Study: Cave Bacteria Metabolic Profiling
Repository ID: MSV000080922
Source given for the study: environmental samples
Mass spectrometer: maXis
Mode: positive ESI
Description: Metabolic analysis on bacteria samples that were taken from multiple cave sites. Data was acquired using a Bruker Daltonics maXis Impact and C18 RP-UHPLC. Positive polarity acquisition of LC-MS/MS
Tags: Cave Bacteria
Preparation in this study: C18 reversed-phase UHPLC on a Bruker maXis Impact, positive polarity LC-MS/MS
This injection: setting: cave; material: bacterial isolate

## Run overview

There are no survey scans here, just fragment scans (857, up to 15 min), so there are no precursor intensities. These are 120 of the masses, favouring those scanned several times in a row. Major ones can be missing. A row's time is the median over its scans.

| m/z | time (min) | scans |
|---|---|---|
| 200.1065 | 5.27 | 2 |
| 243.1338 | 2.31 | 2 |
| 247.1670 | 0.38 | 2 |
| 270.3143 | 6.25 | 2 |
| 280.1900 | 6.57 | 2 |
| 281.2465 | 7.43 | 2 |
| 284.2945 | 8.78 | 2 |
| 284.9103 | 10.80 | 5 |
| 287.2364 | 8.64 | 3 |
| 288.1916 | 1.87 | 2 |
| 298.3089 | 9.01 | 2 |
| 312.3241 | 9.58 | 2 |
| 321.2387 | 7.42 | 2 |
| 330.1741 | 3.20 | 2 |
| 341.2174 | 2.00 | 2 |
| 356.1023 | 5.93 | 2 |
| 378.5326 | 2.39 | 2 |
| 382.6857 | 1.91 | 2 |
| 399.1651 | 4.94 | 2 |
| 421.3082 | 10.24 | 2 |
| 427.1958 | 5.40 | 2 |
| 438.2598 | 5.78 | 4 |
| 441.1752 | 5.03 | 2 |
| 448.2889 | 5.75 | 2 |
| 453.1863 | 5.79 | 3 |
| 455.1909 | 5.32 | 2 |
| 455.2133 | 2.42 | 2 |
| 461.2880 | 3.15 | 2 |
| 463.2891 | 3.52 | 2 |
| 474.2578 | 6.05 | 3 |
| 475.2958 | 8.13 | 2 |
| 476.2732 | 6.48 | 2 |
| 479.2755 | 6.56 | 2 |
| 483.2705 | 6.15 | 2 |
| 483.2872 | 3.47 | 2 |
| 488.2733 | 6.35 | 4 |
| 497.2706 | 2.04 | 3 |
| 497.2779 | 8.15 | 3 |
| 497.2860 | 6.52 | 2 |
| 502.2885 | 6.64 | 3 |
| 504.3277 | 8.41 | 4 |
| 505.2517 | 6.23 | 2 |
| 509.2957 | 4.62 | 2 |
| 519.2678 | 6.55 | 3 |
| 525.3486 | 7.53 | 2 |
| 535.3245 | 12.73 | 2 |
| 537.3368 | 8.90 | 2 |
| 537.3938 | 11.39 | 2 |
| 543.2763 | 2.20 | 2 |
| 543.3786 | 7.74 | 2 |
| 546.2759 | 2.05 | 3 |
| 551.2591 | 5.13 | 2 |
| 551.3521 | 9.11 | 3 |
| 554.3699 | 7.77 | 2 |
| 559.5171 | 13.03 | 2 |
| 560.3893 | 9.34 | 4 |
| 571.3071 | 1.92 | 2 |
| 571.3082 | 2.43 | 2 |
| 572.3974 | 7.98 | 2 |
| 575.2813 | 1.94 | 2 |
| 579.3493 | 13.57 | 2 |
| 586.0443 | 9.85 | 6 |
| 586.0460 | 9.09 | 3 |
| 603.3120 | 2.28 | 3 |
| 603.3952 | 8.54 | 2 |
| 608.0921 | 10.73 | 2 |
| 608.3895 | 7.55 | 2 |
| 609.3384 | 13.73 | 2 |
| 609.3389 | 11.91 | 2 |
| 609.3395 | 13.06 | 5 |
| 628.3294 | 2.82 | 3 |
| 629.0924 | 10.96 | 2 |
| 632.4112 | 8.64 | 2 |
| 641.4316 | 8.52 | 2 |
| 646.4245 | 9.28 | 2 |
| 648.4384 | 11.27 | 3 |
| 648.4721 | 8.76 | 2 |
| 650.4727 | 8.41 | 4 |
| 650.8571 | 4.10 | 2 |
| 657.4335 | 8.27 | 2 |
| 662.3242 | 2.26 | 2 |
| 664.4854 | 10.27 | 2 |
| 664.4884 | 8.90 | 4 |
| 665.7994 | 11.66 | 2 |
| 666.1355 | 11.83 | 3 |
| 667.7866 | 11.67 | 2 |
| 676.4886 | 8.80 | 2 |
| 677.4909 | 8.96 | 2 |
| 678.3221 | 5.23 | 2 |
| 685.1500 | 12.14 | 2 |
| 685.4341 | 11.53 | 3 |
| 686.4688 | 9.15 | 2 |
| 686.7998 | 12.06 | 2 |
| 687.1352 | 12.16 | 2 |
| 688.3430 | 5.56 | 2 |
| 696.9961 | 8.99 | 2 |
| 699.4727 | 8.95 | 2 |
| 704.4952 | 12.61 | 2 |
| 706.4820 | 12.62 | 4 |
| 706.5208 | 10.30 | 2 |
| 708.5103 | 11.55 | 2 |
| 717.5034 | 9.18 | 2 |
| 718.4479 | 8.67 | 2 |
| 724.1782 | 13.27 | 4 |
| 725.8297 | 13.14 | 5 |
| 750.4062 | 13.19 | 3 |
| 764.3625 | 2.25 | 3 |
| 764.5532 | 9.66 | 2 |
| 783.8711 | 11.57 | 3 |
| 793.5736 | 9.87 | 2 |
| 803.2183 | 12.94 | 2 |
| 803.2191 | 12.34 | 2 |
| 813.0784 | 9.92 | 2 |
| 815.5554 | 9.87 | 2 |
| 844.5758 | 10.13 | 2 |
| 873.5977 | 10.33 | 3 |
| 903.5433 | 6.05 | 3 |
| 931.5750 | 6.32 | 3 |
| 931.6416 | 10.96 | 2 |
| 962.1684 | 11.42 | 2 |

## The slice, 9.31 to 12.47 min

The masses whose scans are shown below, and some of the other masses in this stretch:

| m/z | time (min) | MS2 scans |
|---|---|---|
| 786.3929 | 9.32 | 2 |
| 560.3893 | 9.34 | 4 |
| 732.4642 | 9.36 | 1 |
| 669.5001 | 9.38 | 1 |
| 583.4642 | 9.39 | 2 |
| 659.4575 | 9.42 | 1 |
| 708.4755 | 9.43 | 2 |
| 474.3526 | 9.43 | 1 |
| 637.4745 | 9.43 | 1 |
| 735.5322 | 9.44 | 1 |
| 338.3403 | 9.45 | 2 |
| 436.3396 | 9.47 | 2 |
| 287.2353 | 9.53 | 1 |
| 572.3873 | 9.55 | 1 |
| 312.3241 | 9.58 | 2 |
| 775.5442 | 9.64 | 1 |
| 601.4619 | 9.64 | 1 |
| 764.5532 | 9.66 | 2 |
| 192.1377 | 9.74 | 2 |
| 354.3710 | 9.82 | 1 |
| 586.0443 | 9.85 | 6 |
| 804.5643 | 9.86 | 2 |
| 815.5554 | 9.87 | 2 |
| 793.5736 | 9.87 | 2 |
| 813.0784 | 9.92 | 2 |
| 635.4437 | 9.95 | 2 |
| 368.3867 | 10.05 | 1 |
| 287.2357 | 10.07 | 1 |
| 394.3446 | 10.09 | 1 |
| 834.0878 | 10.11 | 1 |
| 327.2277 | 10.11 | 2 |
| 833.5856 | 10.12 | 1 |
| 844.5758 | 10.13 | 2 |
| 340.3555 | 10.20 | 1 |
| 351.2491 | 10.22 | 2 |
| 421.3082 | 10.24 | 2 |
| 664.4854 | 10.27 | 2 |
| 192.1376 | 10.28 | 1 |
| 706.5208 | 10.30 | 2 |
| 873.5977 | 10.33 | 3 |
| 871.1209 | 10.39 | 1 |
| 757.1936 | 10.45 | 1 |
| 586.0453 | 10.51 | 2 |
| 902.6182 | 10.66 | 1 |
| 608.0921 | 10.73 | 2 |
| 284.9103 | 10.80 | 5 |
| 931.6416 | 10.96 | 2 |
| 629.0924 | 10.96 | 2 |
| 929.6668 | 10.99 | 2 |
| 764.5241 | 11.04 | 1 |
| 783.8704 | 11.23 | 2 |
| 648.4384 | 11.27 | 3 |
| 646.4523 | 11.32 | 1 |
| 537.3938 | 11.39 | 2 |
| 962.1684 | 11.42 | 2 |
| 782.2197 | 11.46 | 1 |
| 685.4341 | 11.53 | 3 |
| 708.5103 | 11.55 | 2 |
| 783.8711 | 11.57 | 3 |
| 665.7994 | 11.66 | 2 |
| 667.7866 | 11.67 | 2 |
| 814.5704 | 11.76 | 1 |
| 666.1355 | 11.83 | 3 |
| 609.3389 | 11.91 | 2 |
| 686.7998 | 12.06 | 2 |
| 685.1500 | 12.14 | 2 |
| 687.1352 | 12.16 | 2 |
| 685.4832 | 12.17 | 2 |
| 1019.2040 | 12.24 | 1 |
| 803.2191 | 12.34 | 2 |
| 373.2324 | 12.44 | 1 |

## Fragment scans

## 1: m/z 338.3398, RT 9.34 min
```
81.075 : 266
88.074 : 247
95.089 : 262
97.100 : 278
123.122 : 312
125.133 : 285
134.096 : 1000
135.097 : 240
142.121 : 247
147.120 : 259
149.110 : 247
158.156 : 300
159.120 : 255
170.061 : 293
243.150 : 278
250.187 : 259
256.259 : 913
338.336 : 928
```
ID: Best ion formula, uncertain: C22H44NO+. This scan alone may not settle the call.

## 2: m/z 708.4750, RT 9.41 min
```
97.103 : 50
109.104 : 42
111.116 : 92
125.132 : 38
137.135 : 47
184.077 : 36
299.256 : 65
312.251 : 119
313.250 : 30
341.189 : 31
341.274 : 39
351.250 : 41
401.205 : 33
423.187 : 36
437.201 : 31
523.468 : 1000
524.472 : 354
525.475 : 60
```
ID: Ion C36H71NO10P+, likely [M+H]+ of C36H70NO10P; structure open. Class: Glycerophospholipids.
Assigned peaks: 351.250 C21H35O4+ | 312.251 C18H34NO3+ | 299.256 C18H35O3+ | 111.116 C8H15+

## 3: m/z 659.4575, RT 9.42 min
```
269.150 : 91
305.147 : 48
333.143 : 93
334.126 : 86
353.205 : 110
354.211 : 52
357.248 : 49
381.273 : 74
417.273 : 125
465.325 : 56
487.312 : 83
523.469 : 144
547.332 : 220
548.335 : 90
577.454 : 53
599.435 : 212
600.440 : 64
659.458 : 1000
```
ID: Ion C36H64N2NaO7+, likely [M+Na]+ of C36H64N2O7; structure open.
Assigned peaks: 659.458 C36H64N2NaO7+ precursor | 599.435 C34H60N2NaO5+ (C2H4O2 lost) | 547.332 C28H48N2NaO7+ (C8H16 lost) | 487.312 C26H44N2NaO5+ (C10H20O2 lost)

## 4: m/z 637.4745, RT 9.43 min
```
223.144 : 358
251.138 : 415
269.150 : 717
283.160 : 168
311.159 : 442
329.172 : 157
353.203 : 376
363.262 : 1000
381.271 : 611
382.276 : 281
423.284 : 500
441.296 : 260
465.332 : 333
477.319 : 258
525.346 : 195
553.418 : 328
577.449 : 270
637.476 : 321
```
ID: Comes out with scan 3, and the two masses fit one molecule, C36H64N2O7, as [M+Na]+ there and [M+H]+ here. That would make the ion C36H65N2O7+.
Assigned peaks: 637.476 C36H65N2O7+ precursor | 577.449 C35H61O6+ (CH4N2O lost) | 553.418 C31H57N2O6+ (C5H8O lost) | 477.319 C28H45O6+ (C8H20N2O lost) | 465.332 C26H45N2O5+ (C10H20O2 lost) | 441.296 C23H41N2O6+ (C13H24O lost) | 423.284 C23H39N2O5+ | 363.262 C21H35N2O3+ | 353.203 C18H29N2O5+ | 311.159 C15H23N2O5+ | 269.150 C13H21N2O4+ | 251.138 C13H19N2O3+ | 223.144 C12H19N2O2+

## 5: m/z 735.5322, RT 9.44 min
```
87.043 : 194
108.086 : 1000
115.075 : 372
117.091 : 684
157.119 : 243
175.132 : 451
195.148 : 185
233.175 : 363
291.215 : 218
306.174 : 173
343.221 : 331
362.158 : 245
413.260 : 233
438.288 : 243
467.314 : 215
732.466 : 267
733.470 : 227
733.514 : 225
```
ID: Fragments with one fitting formula: 87.043 C4H7O2+.

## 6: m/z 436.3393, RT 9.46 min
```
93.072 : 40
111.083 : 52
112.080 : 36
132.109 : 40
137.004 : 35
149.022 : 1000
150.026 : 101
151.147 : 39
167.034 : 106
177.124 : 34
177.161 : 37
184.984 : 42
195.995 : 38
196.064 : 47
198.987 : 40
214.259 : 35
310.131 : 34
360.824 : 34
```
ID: Best ion formula, uncertain: C26H46NO4+. This scan alone may not settle the call.
Possible structures for C26H42O4 [M+NH4]+ (probability): Diisononyl phthalate, CC(C)CCCCCCOC(=O)c1ccccc1C(=O)OCCCCCCC(C)C 0.13 | Octyl decyl phthalate, CCCCCCCCCCOC(=O)c1ccccc1C(=O)OCCCCCCCC 0.05 | Dinonyl phthalate, CCCCCCCCCOC(=O)c1ccccc1C(=O)OCCCCCCCCC 0.05 | other 0.77
Assigned peaks: 167.034 C8H7O4+ | 149.022 C8H5O3+ | 93.072 C7H9+

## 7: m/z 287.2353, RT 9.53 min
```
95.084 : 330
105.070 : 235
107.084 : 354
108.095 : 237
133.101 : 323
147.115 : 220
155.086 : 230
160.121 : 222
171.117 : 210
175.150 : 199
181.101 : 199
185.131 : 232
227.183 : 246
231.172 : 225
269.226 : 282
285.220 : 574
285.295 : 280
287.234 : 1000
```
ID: Best ion formula, uncertain: C20H31O+.
Assigned peaks: 269.226 C20H29+ (H2O lost) | 231.172 C16H23O+ (C4H8 lost) | 185.131 C14H17+ (C6H14O lost) | 175.150 C13H19+ (C7H12O lost) | 171.117 C13H15+ (C7H16O lost) | 155.086 C12H11+ | 147.115 C11H15+ (C9H16O lost) | 133.101 C10H13+ (C10H18O lost) | 107.084 C8H11+ (C12H20O lost) | 105.070 C8H9+ (C12H22O lost) | 95.084 C7H11+ (C13H20O lost)

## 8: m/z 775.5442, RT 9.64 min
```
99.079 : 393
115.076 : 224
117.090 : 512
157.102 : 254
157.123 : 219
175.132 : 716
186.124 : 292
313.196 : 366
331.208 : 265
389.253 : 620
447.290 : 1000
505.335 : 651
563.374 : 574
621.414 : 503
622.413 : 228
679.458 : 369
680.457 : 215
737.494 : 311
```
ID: Best ion formula, uncertain: C42H80O10P+.
Assigned peaks: 679.458 C35H68O10P+ (C7H12 lost) | 621.414 C32H62O9P+ (C10H18O lost) | 389.253 C20H37O7+ | 175.132 C9H19O3+ | 157.123 C9H17O2+ | 157.102 C12H13+ | 117.090 C6H13O2+ | 115.076 C6H11O2+ | 99.079 C6H11O+

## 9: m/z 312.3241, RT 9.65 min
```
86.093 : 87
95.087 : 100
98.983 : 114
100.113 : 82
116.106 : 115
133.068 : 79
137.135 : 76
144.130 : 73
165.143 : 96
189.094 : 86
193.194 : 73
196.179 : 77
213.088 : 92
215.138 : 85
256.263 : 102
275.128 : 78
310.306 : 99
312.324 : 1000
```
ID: Best ion formula, uncertain: C20H42NO+. This scan alone may not settle the call.

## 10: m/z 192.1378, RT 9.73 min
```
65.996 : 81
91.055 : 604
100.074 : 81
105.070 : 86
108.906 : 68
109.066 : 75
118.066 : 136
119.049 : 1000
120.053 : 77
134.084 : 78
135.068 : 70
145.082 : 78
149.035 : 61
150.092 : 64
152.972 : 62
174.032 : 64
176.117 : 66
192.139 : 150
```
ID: Tentatively DEET, CCN(CC)C(=O)c1cccc(C)c1 or a related isomer (C12H17NO, [M+H]+). Class: Benzene and substituted derivatives.
Possible structures for C12H17NO [M+H]+ (probability): DEET, CCN(CC)C(=O)c1cccc(C)c1 0.39 | N,N-diethyl-2-methylbenzamide, CCN(CC)C(=O)c1ccccc1C 0.04 | other 0.57
Assigned peaks: 192.139 C12H18NO+ precursor | 150.092 C9H12NO+ (C3H6 lost) | 119.049 C8H7O+ (C4H11N lost) | 118.066 C8H8N+ (C4H10O lost) | 109.066 C7H9O+ (C5H9N lost) | 105.070 C8H9+ (C4H9NO lost) | 91.055 C7H7+ (C5H11NO lost) | 65.996 C3NO+ (C9H18 lost)

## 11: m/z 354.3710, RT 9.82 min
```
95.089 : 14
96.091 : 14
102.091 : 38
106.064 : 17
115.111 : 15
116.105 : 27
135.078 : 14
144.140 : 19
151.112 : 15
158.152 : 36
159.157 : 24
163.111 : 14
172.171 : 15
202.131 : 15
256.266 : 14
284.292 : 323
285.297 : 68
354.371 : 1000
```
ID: Ion C23H48NO+, likely [M+H]+ of C23H47NO; structure open. Class: Fatty Acyls.
Possible structures for C23H47NO [M+H]+ (probability): amylamine-C18:0, CCCCCCCCCCCCCCCCCC(=O)NCCCCC 0.14 | N-(3-methylbutyl)octadecanamide, CCCCCCCCCCCCCCCCCC(=O)NCCC(C)C 0.11 | other 0.75
Assigned peaks: 354.371 C23H48NO+ precursor | 284.292 C18H38NO+ (C5H10 lost) | 256.266 C16H34NO+ (C7H14 lost) | 172.171 C10H22NO+ (C13H26 lost) | 158.152 C9H20NO+ (C14H28 lost) | 144.140 C8H18NO+ | 116.105 C6H14NO+ | 115.111 C7H15O+ | 102.091 C5H12NO+

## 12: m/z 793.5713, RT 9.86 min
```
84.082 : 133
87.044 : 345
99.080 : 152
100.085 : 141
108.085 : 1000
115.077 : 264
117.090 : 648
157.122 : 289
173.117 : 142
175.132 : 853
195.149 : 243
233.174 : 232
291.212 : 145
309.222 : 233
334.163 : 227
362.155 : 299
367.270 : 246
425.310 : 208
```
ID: Fragments with one fitting formula: 87.044 C4H7O2+, 84.082 C5H10N+.

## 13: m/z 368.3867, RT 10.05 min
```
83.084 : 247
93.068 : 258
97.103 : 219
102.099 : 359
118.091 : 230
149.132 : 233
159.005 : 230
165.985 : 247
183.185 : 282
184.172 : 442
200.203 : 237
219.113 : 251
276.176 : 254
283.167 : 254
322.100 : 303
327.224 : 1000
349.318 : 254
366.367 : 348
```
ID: Fragments with one fitting formula: 83.084 C6H11+.

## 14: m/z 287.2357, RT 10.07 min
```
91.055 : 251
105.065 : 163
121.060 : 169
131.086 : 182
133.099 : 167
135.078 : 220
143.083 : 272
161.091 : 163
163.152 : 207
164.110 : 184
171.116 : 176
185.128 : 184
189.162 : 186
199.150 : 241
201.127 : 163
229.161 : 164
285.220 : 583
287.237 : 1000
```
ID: Best ion formula, uncertain: C20H31O+.

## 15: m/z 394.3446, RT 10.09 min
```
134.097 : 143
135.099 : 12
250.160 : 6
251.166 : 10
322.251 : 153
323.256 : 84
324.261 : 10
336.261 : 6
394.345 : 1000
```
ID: [M+H]+ of C28H43N; best candidate, uncertain: DODPA, CC(C)(C)CC(C)(C)c1ccc(Nc2ccc(C(C)(C)CC(C)(C)C)cc2)cc1. Class: Benzene and substituted derivatives.
Possible structures for C28H43N [M+H]+ (probability): DODPA, CC(C)(C)CC(C)(C)c1ccc(Nc2ccc(C(C)(C)CC(C)(C)C)cc2)cc1 0.70 | CCCCCC(C)(C)c1ccc(Nc2ccc(C(C)(C)CCCCC)cc2)cc1 0.12 | CCC(C)(C)C(C)(C)c1ccc(Nc2ccc(C(C)(C)C(C)(C)CC)cc2)cc1 0.04 | other 0.14
Assigned peaks: 394.345 C28H44N+ precursor | 322.251 C23H32N+ (C5H12 lost) | 134.097 C9H12N+

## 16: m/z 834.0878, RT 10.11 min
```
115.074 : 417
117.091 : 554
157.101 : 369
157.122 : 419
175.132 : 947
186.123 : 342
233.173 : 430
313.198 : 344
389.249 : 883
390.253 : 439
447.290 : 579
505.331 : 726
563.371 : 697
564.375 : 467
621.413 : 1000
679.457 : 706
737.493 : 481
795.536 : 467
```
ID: Unknown.

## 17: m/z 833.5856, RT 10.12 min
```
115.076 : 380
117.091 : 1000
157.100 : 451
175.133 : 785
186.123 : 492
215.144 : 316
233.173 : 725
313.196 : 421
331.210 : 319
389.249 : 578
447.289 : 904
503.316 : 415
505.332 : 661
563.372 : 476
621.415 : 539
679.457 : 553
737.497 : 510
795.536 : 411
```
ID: Not annotated.

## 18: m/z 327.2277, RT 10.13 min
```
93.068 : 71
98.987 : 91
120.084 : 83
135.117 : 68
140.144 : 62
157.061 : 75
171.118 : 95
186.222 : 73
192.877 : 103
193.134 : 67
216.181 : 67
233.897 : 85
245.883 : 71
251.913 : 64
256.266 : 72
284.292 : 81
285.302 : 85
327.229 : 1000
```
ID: Best ion formula, uncertain: C20H32NaO2+. Another ion of the same compound would help confirm this.

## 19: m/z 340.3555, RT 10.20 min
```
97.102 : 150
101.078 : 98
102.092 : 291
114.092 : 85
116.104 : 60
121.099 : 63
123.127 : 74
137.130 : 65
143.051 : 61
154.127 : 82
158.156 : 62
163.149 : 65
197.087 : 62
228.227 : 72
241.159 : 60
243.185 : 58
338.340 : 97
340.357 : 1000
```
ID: Best ion formula, uncertain: C22H46NO+. The call may need more than this one scan.

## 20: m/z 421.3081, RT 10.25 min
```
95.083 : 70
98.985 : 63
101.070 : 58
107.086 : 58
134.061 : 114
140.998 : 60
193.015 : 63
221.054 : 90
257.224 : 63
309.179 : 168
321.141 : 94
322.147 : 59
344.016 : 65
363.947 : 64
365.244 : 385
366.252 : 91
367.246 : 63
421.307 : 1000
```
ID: Neutral losses: C4H8 to 365.244. Fragments with one fitting formula: 107.086 C8H11+, 101.070 C4H9N2O+.

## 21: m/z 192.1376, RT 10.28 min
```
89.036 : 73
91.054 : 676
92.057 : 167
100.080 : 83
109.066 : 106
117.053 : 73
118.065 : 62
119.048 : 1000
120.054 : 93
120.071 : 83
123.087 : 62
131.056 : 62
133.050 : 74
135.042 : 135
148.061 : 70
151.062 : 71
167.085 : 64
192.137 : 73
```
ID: Ion formula C12H18NO+; adduct and structure open. This scan alone may not settle the call.
Assigned peaks: 192.137 C12H18NO+ precursor | 119.048 C8H7O+ (C4H11N lost) | 118.065 C8H8N+ (C4H10O lost) | 109.066 C7H9O+ (C5H9N lost) | 91.054 C7H7+ (C5H11NO lost)

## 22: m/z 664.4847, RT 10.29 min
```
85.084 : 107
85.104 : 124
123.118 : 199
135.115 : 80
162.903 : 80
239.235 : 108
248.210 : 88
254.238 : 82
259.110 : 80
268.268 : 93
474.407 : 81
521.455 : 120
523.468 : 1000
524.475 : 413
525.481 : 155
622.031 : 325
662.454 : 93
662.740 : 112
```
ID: Best ion formula, uncertain: C35H71NO8P+. Class: Glycerophospholipids.
Assigned peaks: 521.455 C33H61O4+ | 474.407 C27H57NO3P+ (C8H14O5 lost) | 239.235 C16H31O+ | 123.118 C9H15+

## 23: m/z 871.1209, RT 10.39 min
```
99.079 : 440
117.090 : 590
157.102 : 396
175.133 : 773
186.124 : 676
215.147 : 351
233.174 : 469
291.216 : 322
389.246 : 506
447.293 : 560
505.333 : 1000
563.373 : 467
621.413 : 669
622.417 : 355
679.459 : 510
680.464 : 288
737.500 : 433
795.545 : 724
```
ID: Fragments with one fitting formula: 157.102 C12H13+.

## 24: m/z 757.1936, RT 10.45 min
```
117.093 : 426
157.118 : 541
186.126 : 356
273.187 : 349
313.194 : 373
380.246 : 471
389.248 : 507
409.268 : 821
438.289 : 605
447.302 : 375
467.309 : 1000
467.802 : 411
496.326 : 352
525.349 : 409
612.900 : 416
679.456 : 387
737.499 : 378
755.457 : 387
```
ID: Fragments with one fitting formula: 117.093 C6H13O2+.

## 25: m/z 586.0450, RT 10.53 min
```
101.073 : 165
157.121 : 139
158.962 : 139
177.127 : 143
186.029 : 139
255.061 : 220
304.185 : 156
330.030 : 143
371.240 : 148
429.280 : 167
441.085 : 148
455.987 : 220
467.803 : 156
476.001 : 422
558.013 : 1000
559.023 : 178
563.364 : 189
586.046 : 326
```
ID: Neutral losses: C2H4 to 558.013. Fragments with one fitting formula: 101.073 C4H9N2O+.

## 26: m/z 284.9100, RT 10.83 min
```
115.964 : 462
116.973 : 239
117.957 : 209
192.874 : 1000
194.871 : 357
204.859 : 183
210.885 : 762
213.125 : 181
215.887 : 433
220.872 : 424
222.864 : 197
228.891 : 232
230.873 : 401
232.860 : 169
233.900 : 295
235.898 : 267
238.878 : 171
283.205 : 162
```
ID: Likely inorganic or metal-containing ion.

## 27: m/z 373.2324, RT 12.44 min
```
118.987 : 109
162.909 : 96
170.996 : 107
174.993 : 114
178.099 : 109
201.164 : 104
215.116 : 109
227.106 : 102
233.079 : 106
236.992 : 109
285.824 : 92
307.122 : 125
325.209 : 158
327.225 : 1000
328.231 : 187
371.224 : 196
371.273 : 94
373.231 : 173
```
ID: Neutral losses: CH2O2 to 327.225. Tentative formulas, best first: C18H33N2O6+ 0.41.

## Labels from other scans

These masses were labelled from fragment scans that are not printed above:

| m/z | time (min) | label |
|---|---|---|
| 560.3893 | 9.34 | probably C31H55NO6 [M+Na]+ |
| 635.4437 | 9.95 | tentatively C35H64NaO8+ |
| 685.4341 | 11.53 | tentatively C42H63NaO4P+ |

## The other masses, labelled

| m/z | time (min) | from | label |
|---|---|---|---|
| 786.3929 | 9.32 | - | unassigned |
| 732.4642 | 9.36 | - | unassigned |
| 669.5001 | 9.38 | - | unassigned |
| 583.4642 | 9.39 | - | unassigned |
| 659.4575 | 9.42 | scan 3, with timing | probably [M+Na]+ of the molecule that gives 637.4745 (C36H64N2O7) |
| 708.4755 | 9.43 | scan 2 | probably C36H70NO10P [M+H]+ |
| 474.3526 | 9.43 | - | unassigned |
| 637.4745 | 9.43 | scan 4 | probably C36H64N2O7 [M+H]+ |
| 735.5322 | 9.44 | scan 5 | unassigned |
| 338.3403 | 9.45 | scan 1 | tentatively C22H44NO+ |
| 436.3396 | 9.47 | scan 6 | tentatively C26H46NO4+ |
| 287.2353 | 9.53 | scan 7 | tentatively C20H31O+ |
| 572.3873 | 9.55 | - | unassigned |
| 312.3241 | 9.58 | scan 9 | tentatively C20H42NO+ |
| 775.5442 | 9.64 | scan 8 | tentatively C42H80O10P+ |
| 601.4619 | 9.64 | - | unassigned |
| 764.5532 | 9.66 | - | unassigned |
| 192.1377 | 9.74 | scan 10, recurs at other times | tentatively DEET or an isomer, C12H17NO [M+H]+ (perhaps background, or a peak's tail) |
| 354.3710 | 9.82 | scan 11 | probably C23H47NO [M+H]+ |
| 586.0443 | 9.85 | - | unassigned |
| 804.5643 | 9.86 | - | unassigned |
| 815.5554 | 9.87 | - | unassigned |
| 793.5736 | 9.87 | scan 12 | unassigned |
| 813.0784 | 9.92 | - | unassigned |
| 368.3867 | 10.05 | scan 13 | unassigned |
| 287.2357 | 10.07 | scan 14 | tentatively C20H31O+ |
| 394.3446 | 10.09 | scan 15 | tentatively DODPA, C28H43N [M+H]+, usually a lab contaminant |
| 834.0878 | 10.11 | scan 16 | unassigned |
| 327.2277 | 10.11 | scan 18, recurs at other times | tentatively C20H32NaO2+ (perhaps background, or a peak's tail) |
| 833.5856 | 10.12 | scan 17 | unassigned |
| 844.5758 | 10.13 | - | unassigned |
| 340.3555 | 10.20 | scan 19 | tentatively C22H46NO+ |
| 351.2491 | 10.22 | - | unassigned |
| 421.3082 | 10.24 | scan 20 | unassigned |
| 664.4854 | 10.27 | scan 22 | tentatively C35H71NO8P+ |
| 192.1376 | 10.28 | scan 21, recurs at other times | probably C12H18NO+ (perhaps background, or a peak's tail) |
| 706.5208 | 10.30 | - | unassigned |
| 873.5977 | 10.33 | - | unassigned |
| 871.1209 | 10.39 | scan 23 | unassigned |
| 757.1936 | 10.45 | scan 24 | unassigned |
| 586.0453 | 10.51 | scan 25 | unassigned |
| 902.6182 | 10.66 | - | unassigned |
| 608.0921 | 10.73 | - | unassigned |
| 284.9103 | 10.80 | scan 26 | probably an inorganic or metal-containing ion |
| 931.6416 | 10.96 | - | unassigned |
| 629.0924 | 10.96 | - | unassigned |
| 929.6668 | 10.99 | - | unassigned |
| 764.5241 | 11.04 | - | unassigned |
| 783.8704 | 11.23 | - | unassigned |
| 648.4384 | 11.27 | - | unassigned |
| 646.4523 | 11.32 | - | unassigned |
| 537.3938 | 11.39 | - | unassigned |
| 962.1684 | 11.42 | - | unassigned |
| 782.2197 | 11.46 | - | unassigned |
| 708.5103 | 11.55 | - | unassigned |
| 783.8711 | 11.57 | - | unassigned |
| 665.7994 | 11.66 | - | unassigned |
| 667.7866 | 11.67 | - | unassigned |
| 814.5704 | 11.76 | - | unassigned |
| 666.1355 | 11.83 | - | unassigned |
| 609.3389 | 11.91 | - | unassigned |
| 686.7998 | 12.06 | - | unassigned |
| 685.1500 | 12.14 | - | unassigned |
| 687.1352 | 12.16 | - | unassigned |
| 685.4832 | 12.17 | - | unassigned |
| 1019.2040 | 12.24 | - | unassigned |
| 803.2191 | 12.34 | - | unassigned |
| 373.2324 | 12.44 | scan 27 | unassigned |

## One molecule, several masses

- At 9.43 min, 2 masses probably come from one molecule, C36H64N2O7: 637.4745 [M+H]+ and 659.4575 [M+Na]+.